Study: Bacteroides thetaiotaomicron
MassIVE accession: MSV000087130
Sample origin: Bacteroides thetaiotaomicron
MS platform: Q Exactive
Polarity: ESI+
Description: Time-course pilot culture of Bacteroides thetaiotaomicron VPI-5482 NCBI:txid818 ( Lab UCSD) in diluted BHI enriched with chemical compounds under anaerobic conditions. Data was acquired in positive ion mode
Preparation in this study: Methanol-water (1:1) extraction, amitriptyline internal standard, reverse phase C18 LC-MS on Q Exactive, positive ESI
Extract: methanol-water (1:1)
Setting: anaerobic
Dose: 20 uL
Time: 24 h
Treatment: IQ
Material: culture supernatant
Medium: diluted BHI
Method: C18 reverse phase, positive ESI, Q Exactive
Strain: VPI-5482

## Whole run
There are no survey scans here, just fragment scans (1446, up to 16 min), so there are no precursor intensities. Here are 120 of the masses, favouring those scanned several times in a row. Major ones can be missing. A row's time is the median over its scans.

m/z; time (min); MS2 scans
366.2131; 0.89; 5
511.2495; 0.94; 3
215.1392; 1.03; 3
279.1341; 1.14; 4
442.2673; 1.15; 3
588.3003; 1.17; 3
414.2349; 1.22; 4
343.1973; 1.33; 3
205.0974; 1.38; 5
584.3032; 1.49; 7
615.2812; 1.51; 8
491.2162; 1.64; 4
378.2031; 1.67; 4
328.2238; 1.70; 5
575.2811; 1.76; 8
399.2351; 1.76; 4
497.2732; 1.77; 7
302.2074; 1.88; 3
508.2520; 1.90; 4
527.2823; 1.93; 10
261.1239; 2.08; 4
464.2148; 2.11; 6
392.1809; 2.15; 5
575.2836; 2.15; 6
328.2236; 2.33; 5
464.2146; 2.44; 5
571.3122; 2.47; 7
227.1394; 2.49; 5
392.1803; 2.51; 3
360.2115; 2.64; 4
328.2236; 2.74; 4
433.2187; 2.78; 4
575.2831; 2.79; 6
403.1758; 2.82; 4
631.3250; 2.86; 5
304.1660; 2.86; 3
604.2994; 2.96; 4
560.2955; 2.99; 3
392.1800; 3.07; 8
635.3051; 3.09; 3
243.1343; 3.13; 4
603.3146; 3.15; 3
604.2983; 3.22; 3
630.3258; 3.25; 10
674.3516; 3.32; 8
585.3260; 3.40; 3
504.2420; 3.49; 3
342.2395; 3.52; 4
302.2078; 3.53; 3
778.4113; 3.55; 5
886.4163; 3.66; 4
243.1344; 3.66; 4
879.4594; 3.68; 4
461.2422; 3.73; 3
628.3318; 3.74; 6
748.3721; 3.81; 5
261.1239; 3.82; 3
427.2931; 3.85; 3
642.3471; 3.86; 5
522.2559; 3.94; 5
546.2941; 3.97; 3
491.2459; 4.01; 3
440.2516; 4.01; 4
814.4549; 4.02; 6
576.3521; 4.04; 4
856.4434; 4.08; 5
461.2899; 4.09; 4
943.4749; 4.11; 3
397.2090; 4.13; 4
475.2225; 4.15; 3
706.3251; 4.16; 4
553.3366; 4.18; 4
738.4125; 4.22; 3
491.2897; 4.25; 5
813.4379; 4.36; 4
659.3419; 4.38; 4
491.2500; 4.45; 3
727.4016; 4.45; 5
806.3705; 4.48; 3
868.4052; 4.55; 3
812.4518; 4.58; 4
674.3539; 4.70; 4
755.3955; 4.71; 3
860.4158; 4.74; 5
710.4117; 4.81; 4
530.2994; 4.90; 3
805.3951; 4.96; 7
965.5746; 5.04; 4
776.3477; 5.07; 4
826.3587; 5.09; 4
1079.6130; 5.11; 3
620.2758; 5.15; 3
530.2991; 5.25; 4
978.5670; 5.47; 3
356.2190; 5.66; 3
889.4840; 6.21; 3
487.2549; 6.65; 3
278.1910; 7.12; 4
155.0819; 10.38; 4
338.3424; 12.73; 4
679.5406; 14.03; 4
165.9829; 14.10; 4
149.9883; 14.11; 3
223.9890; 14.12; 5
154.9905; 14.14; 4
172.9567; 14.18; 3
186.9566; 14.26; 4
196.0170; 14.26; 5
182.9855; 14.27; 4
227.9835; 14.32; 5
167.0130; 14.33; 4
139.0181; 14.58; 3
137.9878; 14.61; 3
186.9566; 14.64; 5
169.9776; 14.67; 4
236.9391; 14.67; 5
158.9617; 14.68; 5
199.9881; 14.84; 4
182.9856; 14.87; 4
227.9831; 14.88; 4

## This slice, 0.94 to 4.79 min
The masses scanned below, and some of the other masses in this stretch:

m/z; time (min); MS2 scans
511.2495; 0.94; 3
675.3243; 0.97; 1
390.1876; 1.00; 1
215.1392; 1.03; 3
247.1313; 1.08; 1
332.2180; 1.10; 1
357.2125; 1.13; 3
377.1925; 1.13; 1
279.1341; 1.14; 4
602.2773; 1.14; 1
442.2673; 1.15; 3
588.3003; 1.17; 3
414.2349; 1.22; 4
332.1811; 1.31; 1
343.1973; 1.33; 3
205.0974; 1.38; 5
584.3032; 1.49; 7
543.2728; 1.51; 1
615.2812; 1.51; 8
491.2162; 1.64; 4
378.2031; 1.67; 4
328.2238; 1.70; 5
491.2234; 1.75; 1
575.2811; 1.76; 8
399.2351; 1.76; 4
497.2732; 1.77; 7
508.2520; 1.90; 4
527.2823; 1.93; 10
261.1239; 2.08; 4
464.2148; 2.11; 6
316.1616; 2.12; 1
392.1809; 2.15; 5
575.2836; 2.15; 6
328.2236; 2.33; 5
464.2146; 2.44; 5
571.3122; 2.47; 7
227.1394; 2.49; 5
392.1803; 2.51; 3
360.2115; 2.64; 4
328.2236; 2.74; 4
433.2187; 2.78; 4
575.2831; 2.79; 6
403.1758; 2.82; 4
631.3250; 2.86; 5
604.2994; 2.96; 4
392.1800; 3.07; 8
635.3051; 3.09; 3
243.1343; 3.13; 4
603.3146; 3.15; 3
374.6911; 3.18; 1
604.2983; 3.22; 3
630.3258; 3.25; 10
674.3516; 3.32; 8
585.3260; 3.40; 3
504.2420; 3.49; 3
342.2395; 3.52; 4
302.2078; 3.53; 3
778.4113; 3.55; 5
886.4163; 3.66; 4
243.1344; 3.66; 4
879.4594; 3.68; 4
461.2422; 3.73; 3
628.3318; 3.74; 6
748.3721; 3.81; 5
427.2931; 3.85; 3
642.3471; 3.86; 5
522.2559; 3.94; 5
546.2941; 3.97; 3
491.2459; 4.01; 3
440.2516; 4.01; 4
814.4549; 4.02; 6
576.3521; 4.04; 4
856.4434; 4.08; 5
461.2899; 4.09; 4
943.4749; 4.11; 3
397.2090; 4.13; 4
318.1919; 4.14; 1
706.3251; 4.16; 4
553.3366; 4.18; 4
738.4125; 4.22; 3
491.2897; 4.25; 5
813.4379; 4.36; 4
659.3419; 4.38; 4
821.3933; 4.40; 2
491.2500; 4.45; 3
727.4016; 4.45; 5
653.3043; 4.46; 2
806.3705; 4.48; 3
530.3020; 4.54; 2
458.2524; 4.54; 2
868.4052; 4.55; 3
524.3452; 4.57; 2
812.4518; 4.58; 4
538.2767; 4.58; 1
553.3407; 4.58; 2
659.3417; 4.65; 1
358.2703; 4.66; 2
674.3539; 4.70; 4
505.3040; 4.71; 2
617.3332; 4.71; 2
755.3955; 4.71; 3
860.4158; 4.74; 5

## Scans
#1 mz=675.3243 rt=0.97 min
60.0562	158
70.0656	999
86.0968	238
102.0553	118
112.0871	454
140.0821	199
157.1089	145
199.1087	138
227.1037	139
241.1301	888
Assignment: By mass alone: 140.0821 C6H10N3O+, 112.0871 C5H10N3+, 102.0553 C4H8NO2+, 86.0968 C5H12N+, 70.0656 C4H8N+.

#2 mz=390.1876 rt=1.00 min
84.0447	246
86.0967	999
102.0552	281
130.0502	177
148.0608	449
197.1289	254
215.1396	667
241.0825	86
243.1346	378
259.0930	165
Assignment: Tentatively Leu-Glu-Glu, CC(C)CC(N)C(=O)NC(CCC(=O)O)C(=O)NC(CCC(=O)O)C(=O)O or a related isomer (C16H27N3O8, [M+H]+). (p = 0.52). Likely class: Polypeptides.
Fragment ions:
- 84.0447 C4H6NO+
- 86.0967 C5H12N+
- 102.0552 C4H8NO2+
- 130.0502 C5H8NO3+
- 148.0608 C5H10NO4+
- 197.1289 C10H17N2O2+
- 215.1396 C10H19N2O3+
- 241.0825 C10H13N2O5+
- 243.1346 C11H19N2O4+
- 259.0930 C10H15N2O6+
Structure candidates for C16H27N3O8 [M+H]+, most likely first:
- 0.40 Leu-Glu-Glu, CC(C)CC(N)C(=O)NC(CCC(=O)O)C(=O)NC(CCC(=O)O)C(=O)O
- 0.06 Ile-Glu-Glu, CCC(C)C(N)C(=O)NC(CCC(=O)O)C(=O)NC(CCC(=O)O)C(=O)O
- 0.54 other

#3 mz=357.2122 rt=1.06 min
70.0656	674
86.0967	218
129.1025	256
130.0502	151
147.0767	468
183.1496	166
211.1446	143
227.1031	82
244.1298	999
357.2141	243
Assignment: C16H29N4O5+; most likely C16H28N4O5 as [M+H]+. No structure assigned. (p = 1.00).
Fragment ions:
- 70.0656 C4H8N+
- 86.0967 C5H12N+
- 129.1025 C6H13N2O+
- 130.0502 C5H8NO3+
- 147.0767 C5H11N2O3+
- 183.1496 C10H19N2O+
- 211.1446 C11H19N2O2+
- 227.1031 C10H15N2O4+
- 244.1298 C10H18N3O4+
- 357.2141 precursor
Structure candidates for C16H28N4O5 [M+H]+, most likely first:
- 0.15 Leu-Pro-Gln, CC(C)CC(N)C(=O)N1CCCC1C(=O)NC(CCC(N)=O)C(=O)O
- 0.12 Ile-Pro-Gln, CCC(C)C(N)C(=O)N1CCCC1C(=O)NC(CCC(N)=O)C(=O)O
- 0.73 other

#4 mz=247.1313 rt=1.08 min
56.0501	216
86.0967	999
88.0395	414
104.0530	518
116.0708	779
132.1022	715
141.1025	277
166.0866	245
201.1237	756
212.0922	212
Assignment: By mass alone: 141.1025 C7H13N2O+, 86.0967 C5H12N+, 56.0501 C3H6N+.

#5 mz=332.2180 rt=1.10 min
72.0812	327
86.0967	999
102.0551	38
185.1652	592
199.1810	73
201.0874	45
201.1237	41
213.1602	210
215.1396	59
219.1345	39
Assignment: C15H30N3O5+; most likely C15H29N3O5 as [M+H]+. No structure assigned. (p = 0.98). Likely class: Polypeptides.
Fragment ions:
- 72.0812 C4H10N+
- 86.0967 C5H12N+
- 185.1652 C10H21N2O+
- 199.1810 C11H23N2O+
- 201.0874 C8H13N2O4+
- 201.1237 C9H17N2O3+
- 213.1602 C11H21N2O2+
- 215.1396 C10H19N2O3+
Structure candidates for C15H29N3O5 [M+H]+, most likely first:
- 0.09 Ile-Ile-Ser, CCC(C)C(N)C(=O)NC(C(=O)NC(CO)C(=O)O)C(C)CC
- 0.08 Ile-Leu-Ser, CCC(C)C(N)C(=O)NC(CC(C)C)C(=O)NC(CO)C(=O)O
- 0.07 Leu-Ile-Ser, CCC(C)C(NC(=O)C(N)CC(C)C)C(=O)NC(CO)C(=O)O
- 0.05 Leu-Leu-Ser, CC(C)CC(N)C(=O)NC(CC(C)C)C(=O)NC(CO)C(=O)O
- 0.71 other

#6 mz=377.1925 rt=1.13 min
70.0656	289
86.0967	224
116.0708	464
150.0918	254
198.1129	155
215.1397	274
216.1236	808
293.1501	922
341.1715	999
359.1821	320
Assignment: C16H29N2O8+; most likely C16H28N2O8 as [M+H]+. No structure assigned. (p = 0.90). Likely class: Carboxylic acids and derivatives.
Fragment ions:
- 70.0656 C4H8N+
- 86.0967 C5H12N+
- 116.0708 C5H10NO2+
- 150.0918 C9H12NO+
- 198.1129 C10H16NO3+
- 215.1397 C10H19N2O3+
- 216.1236 C10H18NO4+
- 293.1501 C15H21N2O4+
- 341.1715 C16H25N2O6+
- 359.1821 C16H27N2O7+
Structure candidates for C16H28N2O8 [M+H]+, most likely first:
- 0.09 CC(C)C(NCC(=O)C(O)C(O)C(O)CO)C(=O)N1CCCC1C(=O)O (in silico)
- 0.05 CC(C)C(NCC1(O)OC(CO)C(O)C1O)C(=O)N1CCCC1C(=O)O (in silico)
- 0.86 other

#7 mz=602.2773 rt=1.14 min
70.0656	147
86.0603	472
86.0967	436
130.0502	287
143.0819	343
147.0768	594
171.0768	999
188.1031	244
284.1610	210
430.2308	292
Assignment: By mass alone: 171.0768 C7H11N2O3+, 147.0768 C5H11N2O3+, 143.0819 C6H11N2O2+, 130.0502 C5H8NO3+, 86.0967 C5H12N+, 86.0603 C4H8NO+, 70.0656 C4H8N+.

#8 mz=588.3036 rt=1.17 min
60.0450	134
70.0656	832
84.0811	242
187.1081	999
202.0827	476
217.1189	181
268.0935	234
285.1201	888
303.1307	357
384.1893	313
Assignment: By mass alone: 84.0811 C5H10N+, 70.0656 C4H8N+, 60.0450 C2H6NO+.

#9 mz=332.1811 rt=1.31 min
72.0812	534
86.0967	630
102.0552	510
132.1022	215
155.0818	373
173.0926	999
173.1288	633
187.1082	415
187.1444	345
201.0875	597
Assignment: C14H26N3O6+; most likely C14H25N3O6 as [M+H]+. No structure assigned. (p = 1.00).
Fragment ions:
- 72.0812 C4H10N+
- 86.0967 C5H12N+
- 102.0552 C4H8NO2+
- 132.1022 C6H14NO2+
- 155.0818 C7H11N2O2+
- 173.0926 C7H13N2O3+
- 173.1288 C8H17N2O2+
- 187.1082 C8H15N2O3+
- 187.1444 C9H19N2O2+
- 201.0875 C8H13N2O4+

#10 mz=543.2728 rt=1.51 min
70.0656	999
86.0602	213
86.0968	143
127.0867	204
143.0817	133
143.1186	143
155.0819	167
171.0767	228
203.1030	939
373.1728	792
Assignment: By mass alone: 171.0767 C7H11N2O3+, 155.0819 C7H11N2O2+, 143.1186 C7H15N2O+, 143.0817 C6H11N2O2+, 86.0968 C5H12N+, 86.0602 C4H8NO+, 70.0656 C4H8N+.

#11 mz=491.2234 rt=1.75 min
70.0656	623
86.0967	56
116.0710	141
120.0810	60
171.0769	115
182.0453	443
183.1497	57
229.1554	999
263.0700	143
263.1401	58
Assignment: Tentative composition C22H31N6O7+. Another ion of the same compound would help confirm this. (p = 0.71).
Fragment ions:
- 70.0656 C4H8N+
- 86.0967 C5H12N+
- 116.0710 C5H10NO2+
- 120.0810 C8H10N+
- 171.0769 C7H11N2O3+
- 182.0453 C8H8NO4+
- 183.1497 C10H19N2O+
- 229.1554 C11H21N2O3+
- 263.0700 C17H11O3+
- 263.1401 C14H19N2O3+

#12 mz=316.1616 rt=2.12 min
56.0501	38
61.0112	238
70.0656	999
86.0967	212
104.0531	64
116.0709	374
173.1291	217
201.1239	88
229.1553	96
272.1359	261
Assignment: By mass alone: 173.1291 C8H17N2O2+, 116.0709 C5H10NO2+, 86.0967 C5H12N+, 70.0656 C4H8N+. Ranked ion formulas (unconfirmed): C11H26NO9+, score 0.23; C12H22N5O5+, score 0.12.

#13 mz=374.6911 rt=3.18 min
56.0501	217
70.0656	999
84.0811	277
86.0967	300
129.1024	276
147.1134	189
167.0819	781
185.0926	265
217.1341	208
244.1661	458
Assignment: By mass alone: 167.0819 C8H11N2O2+, 147.1134 C6H15N2O2+, 86.0967 C5H12N+, 84.0811 C5H10N+, 70.0656 C4H8N+, 56.0501 C3H6N+.

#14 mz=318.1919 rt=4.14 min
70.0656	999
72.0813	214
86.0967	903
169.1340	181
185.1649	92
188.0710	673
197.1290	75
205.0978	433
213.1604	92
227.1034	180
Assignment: Tentative composition C15H28NO6+. This spectrum alone may not be enough to confirm it. (p = 0.60)

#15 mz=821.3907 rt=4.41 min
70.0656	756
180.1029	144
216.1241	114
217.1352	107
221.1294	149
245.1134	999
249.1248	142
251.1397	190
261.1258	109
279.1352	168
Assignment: Tentative composition C38H57N6O14+. (p = 0.72).
Fragment ions:
- 70.0656 C4H8N+
- 180.1029 C10H14NO2+
- 217.1352 C13H17N2O+
- 221.1294 C12H17N2O2+
- 245.1134 C10H17N2O5+
- 249.1248 C13H17N2O3+
- 251.1397 C13H19N2O3+
- 261.1258 C17H15N3+•

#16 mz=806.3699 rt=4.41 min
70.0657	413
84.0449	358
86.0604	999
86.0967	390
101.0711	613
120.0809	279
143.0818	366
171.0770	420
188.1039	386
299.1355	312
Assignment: By mass alone: 171.0770 C7H11N2O3+, 143.0818 C6H11N2O2+, 120.0809 C8H10N+, 101.0711 C4H9N2O+, 86.0967 C5H12N+, 86.0604 C4H8NO+, 84.0449 C4H6NO+, 70.0657 C4H8N+.

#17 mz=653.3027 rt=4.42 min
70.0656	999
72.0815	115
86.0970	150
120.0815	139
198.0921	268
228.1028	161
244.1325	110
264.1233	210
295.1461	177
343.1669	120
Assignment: C30H45N4O12+; most likely C30H44N4O12 as [M+H]+. No structure assigned. (p = 0.85).
Fragment ions:
- 70.0656 C4H8N+
- 72.0815 C4H10N+
- 86.0970 C5H12N+
- 120.0815 C8H10N+
- 198.0921 C13H12NO+
- 228.1028 C14H14NO2+
- 264.1233 C14H18NO4+
- 295.1461 C18H19N2O2+
- 343.1669 C19H23N2O4+
Structure candidates for C30H44N4O12 [M+H]+, most likely first:
- 0.12 CC(C)C(NC(=O)C(CCC(=O)O)NC(=O)C1CCCN1C(=O)C(Cc1ccccc1)NCC(=O)C(O)C(O)C(O)CO)C(=O)O (in silico)
- 0.88 other

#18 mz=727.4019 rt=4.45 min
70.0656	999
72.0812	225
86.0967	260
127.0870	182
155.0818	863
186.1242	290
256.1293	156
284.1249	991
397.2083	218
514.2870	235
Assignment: Tentative composition C32H55N8O11+. (p = 0.64).
Fragment ions:
- 70.0656 C4H8N+
- 72.0812 C4H10N+
- 86.0967 C5H12N+
- 127.0870 C6H11N2O+
- 155.0818 C7H11N2O2+
- 186.1242 C8H16N3O2+
- 256.1293 C11H18N3O4+
- 514.2870 C23H40N5O8+

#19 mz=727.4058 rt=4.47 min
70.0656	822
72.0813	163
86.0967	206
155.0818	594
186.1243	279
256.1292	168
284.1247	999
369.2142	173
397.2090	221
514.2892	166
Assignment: By mass alone: 155.0818 C7H11N2O2+, 86.0967 C5H12N+, 72.0813 C4H10N+, 70.0656 C4H8N+.

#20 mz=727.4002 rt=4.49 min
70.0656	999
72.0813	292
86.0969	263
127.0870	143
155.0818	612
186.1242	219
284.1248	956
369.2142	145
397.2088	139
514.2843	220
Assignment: Tentative composition C32H55N8O11+. (p = 0.64).
Fragment ions:
- 70.0656 C4H8N+
- 72.0813 C4H10N+
- 86.0969 C5H12N+
- 127.0870 C6H11N2O+
- 155.0818 C7H11N2O2+
- 186.1242 C8H16N3O2+
- 514.2843 C18H40N7O10+

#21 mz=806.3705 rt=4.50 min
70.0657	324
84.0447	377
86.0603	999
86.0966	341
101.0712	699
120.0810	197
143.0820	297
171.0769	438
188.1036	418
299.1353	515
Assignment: By mass alone: 171.0769 C7H11N2O3+, 143.0820 C6H11N2O2+, 120.0810 C8H10N+, 101.0712 C4H9N2O+, 86.0966 C5H12N+, 86.0603 C4H8NO+, 84.0447 C4H6NO+, 70.0657 C4H8N+.

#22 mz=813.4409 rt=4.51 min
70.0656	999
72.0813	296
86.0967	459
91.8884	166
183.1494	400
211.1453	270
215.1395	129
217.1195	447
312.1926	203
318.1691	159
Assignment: Tentative composition C36H61N8O13+. A better scan would help confirm this. (p = 0.66).
Fragment ions:
- 70.0656 C4H8N+
- 72.0813 C4H10N+
- 86.0967 C5H12N+
- 183.1494 C10H19N2O+
- 211.1453 C11H19N2O2+
- 215.1395 C10H19N2O3+

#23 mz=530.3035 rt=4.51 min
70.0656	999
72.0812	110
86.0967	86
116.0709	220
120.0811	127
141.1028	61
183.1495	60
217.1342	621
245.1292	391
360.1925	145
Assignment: By mass alone: 141.1028 C7H13N2O+, 120.0811 C8H10N+, 116.0709 C5H10NO2+, 86.0967 C5H12N+, 72.0812 C4H10N+, 70.0656 C4H8N+.

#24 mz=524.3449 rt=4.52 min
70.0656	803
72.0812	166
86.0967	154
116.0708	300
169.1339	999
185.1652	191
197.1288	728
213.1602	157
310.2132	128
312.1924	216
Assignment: Tentatively CC(C)CC(NC(=O)C(N)C(C)C)C(=O)N1CCCC1C(=O)NC(C(=O)N1CCCC1C(=O)O)C(C)C or a related isomer (C26H45N5O6, [M+H]+). (p = 0.61). Likely class: Polypeptides.
Fragment ions:
- 70.0656 C4H8N+
- 72.0812 C4H10N+
- 86.0967 C5H12N+
- 116.0708 C5H10NO2+
- 169.1339 C9H17N2O+
- 185.1652 C10H21N2O+
- 197.1288 C10H17N2O2+
- 213.1602 C11H21N2O2+
- 310.2132 C16H28N3O3+
- 312.1924 C15H26N3O4+

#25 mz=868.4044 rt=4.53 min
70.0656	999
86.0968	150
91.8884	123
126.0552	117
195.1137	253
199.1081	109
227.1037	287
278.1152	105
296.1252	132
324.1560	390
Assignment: C37H58N9O15+; most likely C37H57N9O15 as [M+H]+. No structure assigned. (p = 0.85).
Fragment ions:
- 70.0656 C4H8N+
- 86.0968 C5H12N+
- 126.0552 C6H8NO2+
- 195.1137 C10H15N2O2+
- 199.1081 C9H15N2O3+

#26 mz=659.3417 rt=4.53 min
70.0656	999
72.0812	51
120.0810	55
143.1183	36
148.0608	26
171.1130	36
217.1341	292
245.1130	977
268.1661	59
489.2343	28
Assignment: Likely CC(NC(=O)C(N)C(C)C)C(=O)N1CCCC1C(=O)NC(Cc1ccccc1)C(=O)N1CCCC1C(=O)NC(CCC(=O)O)C(=O)O or a close isomer (C32H46N6O9, [M+H]+). (p = 0.74). Likely class: Carboxylic acids and derivatives.
Fragment ions:
- 70.0656 C4H8N+
- 72.0812 C4H10N+
- 120.0810 C8H10N+
- 217.1341 C13H17N2O+
- 245.1130 C10H17N2O5+
- 268.1661 C13H22N3O3+

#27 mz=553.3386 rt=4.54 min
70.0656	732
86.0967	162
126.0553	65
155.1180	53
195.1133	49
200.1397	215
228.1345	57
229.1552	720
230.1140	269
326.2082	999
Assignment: Tentative composition C26H45N6O7+. A better scan would help confirm this. (p = 0.72).
Fragment ions:
- 70.0656 C4H8N+
- 86.0967 C5H12N+
- 126.0553 C6H8NO2+
- 155.1180 C8H15N2O+
- 195.1133 C10H15N2O2+
- 200.1397 C9H18N3O2+
- 228.1345 C10H18N3O3+
- 229.1552 C11H21N2O3+
- 230.1140 C9H16N3O4+
- 326.2082 C16H28N3O4+
Structure candidates for C26H44N6O7 [M+H]+, most likely first:
- 0.22 CCC(C)C(NC(=O)C(N)CC(N)=O)C(=O)N1CCCC1C(=O)N1CCCC1C(=O)NC(CC(C)C)C(=O)O
- 0.06 CCC(C)C(NC(=O)C1CCCN1C(=O)C1CCCN1C(=O)C(NC(=O)C(N)CC(N)=O)C(C)CC)C(=O)O (in silico)
- 0.72 other

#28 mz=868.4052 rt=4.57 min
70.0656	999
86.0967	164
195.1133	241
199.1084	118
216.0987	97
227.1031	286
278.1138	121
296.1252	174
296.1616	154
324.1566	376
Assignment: C37H58N9O15+; most likely C37H57N9O15 as [M+H]+. No structure assigned. (p = 0.87). Likely class: Polypeptides.
Fragment ions:
- 70.0656 C4H8N+
- 86.0967 C5H12N+
- 195.1133 C10H15N2O2+
- 199.1084 C9H15N2O3+
- 227.1031 C10H15N2O4+
- 278.1138 C13H16N3O4+

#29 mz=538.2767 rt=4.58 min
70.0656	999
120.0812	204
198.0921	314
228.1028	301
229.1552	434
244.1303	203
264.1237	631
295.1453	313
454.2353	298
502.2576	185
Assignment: C26H40N3O9+; most likely C26H39N3O9 as [M+H]+. No structure assigned. (p = 0.96). Likely class: Carboxylic acids and derivatives.
Fragment ions:
- 70.0656 C4H8N+
- 120.0812 C8H10N+
- 198.0921 C13H12NO+
- 228.1028 C14H14NO2+
- 229.1552 C11H21N2O3+
- 244.1303 C10H18N3O4+
- 264.1237 C14H18NO4+
- 295.1453 C18H19N2O2+
- 454.2353 C25H32N3O5+
- 502.2576 C26H36N3O7+
Structure candidates for C26H39N3O9 [M+H]+, most likely first:
- 0.09 CCC(C)C(NC(=O)C1CCCN1C(=O)C(Cc1ccccc1)NCC(=O)C(O)C(O)C(O)CO)C(=O)O (in silico)
- 0.07 CC(C)CC(NC(=O)C1CCCN1C(=O)C(Cc1ccccc1)NCC(=O)C(O)C(O)C(O)CO)C(=O)O (in silico)
- 0.84 other

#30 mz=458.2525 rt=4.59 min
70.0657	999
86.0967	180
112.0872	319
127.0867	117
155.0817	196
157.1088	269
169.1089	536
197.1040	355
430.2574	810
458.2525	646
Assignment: Tentative composition C22H32N7O4+. (p = 0.80). Likely class: Carboxylic acids and derivatives.
Fragment ions:
- 70.0657 C4H8N+
- 86.0967 C5H12N+
- 112.0872 C5H10N3+
- 127.0867 C6H11N2O+
- 155.0817 C7H11N2O2+
- 157.1088 C6H13N4O+
- 169.1089 C7H13N4O+
- 197.1040 C8H13N4O2+
- 430.2574 C21H32N7O3+
- 458.2525 precursor
Structure candidates for C22H31N7O4 [M+H]+, most likely first:
- 0.08 N=C(N)NCCCC1NC(=O)CNC(=O)C2CCCN2C(=O)C(Cc2ccccc2)NC1=O (in silico)
- 0.04 N=C(N)NCCCC1NC(=O)C(Cc2ccccc2)NC(=O)C2CCCN2C(=O)CNC1=O (in silico)
- 0.88 other

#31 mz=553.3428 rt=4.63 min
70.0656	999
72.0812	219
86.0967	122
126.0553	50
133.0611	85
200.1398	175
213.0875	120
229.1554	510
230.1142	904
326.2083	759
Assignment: By mass alone: 86.0967 C5H12N+, 72.0812 C4H10N+, 70.0656 C4H8N+. Ranked ion formulas (unconfirmed): C28H49N4O5S+, score 0.15.

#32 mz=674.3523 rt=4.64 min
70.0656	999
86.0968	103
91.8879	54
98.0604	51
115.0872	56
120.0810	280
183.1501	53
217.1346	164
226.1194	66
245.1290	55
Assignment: Tentatively CC(C)C(NC(=O)C(CO)NC(=O)C(CCC(N)=O)NC(=O)C1CCCN1C(=O)C1CCCN1C(=O)C(N)Cc1ccccc1)C(=O)O or a related isomer (C32H47N7O9, [M+H]+). (p = 0.68). Likely class: Polypeptides.
Fragment ions:
- 70.0656 C4H8N+
- 86.0968 C5H12N+
- 98.0604 C5H8NO+
- 115.0872 C5H11N2O+
- 120.0810 C8H10N+
- 183.1501 C10H19N2O+
- 217.1346 C13H17N2O+
- 226.1194 C10H16N3O3+
- 245.1290 C14H17N2O2+

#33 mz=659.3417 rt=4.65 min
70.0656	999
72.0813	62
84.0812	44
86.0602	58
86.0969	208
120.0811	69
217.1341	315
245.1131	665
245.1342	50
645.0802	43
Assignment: Likely CC(NC(=O)C(N)C(C)C)C(=O)N1CCCC1C(=O)NC(Cc1ccccc1)C(=O)N1CCCC1C(=O)NC(CCC(=O)O)C(=O)O or a close isomer (C32H46N6O9, [M+H]+). (p = 0.71). Likely class: Carboxylic acids and derivatives.
Fragment ions:
- 70.0656 C4H8N+
- 72.0813 C4H10N+
- 84.0812 C5H10N+
- 86.0602 C4H8NO+
- 86.0969 C5H12N+
- 120.0811 C8H10N+
- 217.1341 C13H17N2O+
- 245.1131 C10H17N2O5+
- 245.1342 C19H17+

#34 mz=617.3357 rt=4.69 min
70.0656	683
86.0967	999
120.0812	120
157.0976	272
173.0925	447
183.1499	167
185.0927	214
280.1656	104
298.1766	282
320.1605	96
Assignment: By mass alone: 173.0925 C7H13N2O3+, 157.0976 C7H13N2O2+, 120.0812 C8H10N+, 86.0967 C5H12N+, 70.0656 C4H8N+.

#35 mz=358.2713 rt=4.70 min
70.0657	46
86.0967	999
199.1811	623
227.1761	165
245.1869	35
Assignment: C18H36N3O4+; most likely C18H35N3O4 as [M+H]+. No structure assigned. (p = 0.99).
Fragment ions:
- 70.0657 C4H8N+
- 86.0967 C5H12N+
- 199.1811 C11H23N2O+
- 227.1761 C12H23N2O2+
Structure candidates for C18H35N3O4 [M+H]+, most likely first:
- 0.15 Leu-leu-leu, CC(C)CC(N)C(=O)NC(CC(C)C)C(=O)NC(CC(C)C)C(=O)O
- 0.04 Ile-Ile-Ile, CCC(C)C(N)C(=O)NC(C(=O)NC(C(=O)O)C(C)CC)C(C)CC
- 0.81 other

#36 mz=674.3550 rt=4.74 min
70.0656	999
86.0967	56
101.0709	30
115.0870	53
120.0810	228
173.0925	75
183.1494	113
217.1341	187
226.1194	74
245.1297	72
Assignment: Tentatively CC(C)C(NC(=O)C(CO)NC(=O)C(CCC(N)=O)NC(=O)C1CCCN1C(=O)C1CCCN1C(=O)C(N)Cc1ccccc1)C(=O)O or a related isomer (C32H47N7O9, [M+H]+). (p = 0.68). Likely class: Polypeptides.
Fragment ions:
- 70.0656 C4H8N+
- 86.0967 C5H12N+
- 115.0870 C5H11N2O+
- 120.0810 C8H10N+
- 173.0925 C7H13N2O3+
- 183.1494 C10H19N2O+
- 217.1341 C13H17N2O+
- 226.1194 C10H16N3O3+
- 245.1297 C14H17N2O2+

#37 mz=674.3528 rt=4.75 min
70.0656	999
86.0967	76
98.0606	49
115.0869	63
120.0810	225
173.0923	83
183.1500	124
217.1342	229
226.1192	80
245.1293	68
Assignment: Tentatively CC(C)C(NC(=O)C(CO)NC(=O)C(CCC(N)=O)NC(=O)C1CCCN1C(=O)C1CCCN1C(=O)C(N)Cc1ccccc1)C(=O)O or a related isomer (C32H47N7O9, [M+H]+). (p = 0.68). Likely class: Polypeptides.
Fragment ions:
- 70.0656 C4H8N+
- 86.0967 C5H12N+
- 98.0606 C5H8NO+
- 115.0869 C5H11N2O+
- 120.0810 C8H10N+
- 173.0923 C7H13N2O3+
- 183.1500 C10H19N2O+
- 217.1342 C13H17N2O+
- 226.1192 C10H16N3O3+
- 245.1293 C14H17N2O2+

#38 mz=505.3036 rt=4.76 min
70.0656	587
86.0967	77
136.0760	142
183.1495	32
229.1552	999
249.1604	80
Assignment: Tentatively CCC(C)C(NC(=O)C1CCCN1C(=O)C(NC(=O)C(N)Cc1ccc(O)cc1)C(C)CC)C(=O)O or a related isomer (C26H40N4O6, [M+H]+). (p = 0.53).
Fragment ions:
- 70.0656 C4H8N+
- 86.0967 C5H12N+
- 136.0760 C8H10NO+
- 229.1552 C11H21N2O3+
- 249.1604 C14H21N2O2+

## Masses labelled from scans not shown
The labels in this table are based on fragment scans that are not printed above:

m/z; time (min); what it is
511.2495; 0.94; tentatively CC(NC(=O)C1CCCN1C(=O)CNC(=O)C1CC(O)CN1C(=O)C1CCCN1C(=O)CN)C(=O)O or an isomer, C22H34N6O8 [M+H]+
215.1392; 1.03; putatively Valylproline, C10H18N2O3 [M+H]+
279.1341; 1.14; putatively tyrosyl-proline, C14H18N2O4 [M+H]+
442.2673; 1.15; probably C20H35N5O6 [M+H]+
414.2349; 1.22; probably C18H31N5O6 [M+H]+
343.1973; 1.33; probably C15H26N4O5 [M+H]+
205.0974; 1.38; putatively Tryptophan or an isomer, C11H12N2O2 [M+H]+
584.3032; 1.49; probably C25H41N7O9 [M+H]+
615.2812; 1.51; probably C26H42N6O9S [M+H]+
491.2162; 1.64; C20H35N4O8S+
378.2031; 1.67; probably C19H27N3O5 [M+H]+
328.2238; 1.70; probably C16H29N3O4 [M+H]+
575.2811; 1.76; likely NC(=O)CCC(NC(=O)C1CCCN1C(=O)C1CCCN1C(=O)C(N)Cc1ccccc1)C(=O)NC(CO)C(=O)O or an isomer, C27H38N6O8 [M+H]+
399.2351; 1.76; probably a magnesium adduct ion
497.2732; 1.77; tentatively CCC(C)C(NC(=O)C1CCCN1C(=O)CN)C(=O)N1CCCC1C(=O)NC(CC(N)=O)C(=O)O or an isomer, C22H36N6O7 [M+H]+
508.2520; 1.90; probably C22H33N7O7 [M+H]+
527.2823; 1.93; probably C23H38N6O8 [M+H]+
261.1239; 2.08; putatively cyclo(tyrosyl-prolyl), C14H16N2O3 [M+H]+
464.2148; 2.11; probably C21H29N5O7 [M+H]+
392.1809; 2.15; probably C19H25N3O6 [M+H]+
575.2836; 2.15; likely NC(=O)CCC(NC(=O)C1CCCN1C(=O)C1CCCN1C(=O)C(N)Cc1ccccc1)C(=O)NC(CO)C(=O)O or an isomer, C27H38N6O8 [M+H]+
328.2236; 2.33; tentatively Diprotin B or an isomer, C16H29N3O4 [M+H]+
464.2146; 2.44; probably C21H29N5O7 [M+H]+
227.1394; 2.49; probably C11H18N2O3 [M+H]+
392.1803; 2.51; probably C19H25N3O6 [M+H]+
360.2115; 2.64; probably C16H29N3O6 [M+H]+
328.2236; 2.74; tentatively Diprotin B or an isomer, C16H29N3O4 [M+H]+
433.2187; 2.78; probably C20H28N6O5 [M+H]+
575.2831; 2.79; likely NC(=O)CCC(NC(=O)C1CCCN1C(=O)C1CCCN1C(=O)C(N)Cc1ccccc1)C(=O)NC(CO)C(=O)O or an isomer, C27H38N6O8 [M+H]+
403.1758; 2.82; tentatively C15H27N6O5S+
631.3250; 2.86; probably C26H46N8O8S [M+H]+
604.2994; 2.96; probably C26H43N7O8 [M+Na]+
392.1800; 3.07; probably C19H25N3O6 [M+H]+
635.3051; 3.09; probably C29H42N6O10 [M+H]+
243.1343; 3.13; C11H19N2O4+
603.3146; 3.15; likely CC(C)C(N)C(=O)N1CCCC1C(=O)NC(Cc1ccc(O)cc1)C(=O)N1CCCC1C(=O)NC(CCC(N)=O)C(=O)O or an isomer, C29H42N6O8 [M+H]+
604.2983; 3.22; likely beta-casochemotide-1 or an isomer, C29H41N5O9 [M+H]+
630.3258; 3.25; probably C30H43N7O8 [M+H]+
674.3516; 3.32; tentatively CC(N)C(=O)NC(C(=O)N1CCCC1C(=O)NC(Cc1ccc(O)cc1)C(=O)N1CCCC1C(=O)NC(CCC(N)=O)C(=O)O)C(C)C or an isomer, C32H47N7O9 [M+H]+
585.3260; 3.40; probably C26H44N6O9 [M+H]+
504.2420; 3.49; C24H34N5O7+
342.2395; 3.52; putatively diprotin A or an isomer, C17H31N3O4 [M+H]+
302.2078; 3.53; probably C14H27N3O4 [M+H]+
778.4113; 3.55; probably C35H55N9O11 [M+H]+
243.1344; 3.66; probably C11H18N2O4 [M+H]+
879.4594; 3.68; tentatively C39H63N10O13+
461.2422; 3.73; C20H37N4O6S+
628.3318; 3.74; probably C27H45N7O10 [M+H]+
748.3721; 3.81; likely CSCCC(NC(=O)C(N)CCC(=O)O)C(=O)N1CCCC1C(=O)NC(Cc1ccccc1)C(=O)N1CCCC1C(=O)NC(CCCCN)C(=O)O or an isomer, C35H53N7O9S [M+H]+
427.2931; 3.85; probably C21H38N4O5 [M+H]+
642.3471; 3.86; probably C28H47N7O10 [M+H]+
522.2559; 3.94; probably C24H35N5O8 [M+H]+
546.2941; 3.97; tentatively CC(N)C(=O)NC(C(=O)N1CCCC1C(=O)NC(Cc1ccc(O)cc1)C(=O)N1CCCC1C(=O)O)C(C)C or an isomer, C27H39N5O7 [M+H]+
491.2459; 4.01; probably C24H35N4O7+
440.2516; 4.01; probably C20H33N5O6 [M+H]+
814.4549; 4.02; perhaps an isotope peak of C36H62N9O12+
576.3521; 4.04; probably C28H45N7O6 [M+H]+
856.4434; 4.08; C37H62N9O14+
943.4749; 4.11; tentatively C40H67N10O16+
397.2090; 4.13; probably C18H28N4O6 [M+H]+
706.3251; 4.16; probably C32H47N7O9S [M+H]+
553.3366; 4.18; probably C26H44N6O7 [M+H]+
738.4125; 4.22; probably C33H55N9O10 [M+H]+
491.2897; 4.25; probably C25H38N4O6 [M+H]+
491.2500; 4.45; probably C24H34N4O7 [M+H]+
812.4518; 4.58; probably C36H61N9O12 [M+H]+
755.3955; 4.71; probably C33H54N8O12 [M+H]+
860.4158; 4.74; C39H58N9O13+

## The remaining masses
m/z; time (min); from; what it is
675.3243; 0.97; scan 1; unknown
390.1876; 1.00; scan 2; tentatively Leu-Glu-Glu or an isomer, C16H27N3O8 [M+H]+
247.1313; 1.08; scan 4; unknown
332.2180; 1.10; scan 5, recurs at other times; probably C15H29N3O5 [M+H]+ (perhaps background, or a peak's tail)
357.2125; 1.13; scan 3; probably C16H28N4O5 [M+H]+
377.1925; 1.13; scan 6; probably C16H28N2O8 [M+H]+
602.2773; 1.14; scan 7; unknown
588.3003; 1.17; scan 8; unknown
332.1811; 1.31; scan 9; probably C14H25N3O6 [M+H]+
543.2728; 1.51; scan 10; unknown
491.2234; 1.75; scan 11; tentatively C22H31N6O7+
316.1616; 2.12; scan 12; unknown
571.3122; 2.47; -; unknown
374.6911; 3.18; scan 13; unknown
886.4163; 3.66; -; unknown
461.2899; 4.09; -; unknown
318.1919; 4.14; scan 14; tentatively C15H28NO6+
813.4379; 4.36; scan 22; tentatively C36H61N8O13+
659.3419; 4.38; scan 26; likely CC(NC(=O)C(N)C(C)C)C(=O)N1CCCC1C(=O)NC(Cc1ccccc1)C(=O)N1CCCC1C(=O)NC(CCC(=O)O)C(=O)O or an isomer, C32H46N6O9 [M+H]+
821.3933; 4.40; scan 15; tentatively C38H57N6O14+
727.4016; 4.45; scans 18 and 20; tentatively C32H55N8O11+
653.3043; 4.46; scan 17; probably C30H44N4O12 [M+H]+
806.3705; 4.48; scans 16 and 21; unknown
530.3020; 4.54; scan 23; unknown
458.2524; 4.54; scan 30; tentatively C22H32N7O4+
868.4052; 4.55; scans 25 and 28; probably C37H57N9O15 [M+H]+
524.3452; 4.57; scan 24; tentatively CC(C)CC(NC(=O)C(N)C(C)C)C(=O)N1CCCC1C(=O)NC(C(=O)N1CCCC1C(=O)O)C(C)C or an isomer, C26H45N5O6 [M+H]+
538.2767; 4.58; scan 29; probably C26H39N3O9 [M+H]+
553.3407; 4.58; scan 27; tentatively C26H45N6O7+
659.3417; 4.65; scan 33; likely CC(NC(=O)C(N)C(C)C)C(=O)N1CCCC1C(=O)NC(Cc1ccccc1)C(=O)N1CCCC1C(=O)NC(CCC(=O)O)C(=O)O or an isomer, C32H46N6O9 [M+H]+
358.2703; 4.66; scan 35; probably C18H35N3O4 [M+H]+
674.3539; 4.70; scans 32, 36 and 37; tentatively CC(C)C(NC(=O)C(CO)NC(=O)C(CCC(N)=O)NC(=O)C1CCCN1C(=O)C1CCCN1C(=O)C(N)Cc1ccccc1)C(=O)O or an isomer, C32H47N7O9 [M+H]+
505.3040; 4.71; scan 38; tentatively CCC(C)C(NC(=O)C1CCCN1C(=O)C(NC(=O)C(N)Cc1ccc(O)cc1)C(C)CC)C(=O)O or an isomer, C26H40N4O6 [M+H]+
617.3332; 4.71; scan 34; unknown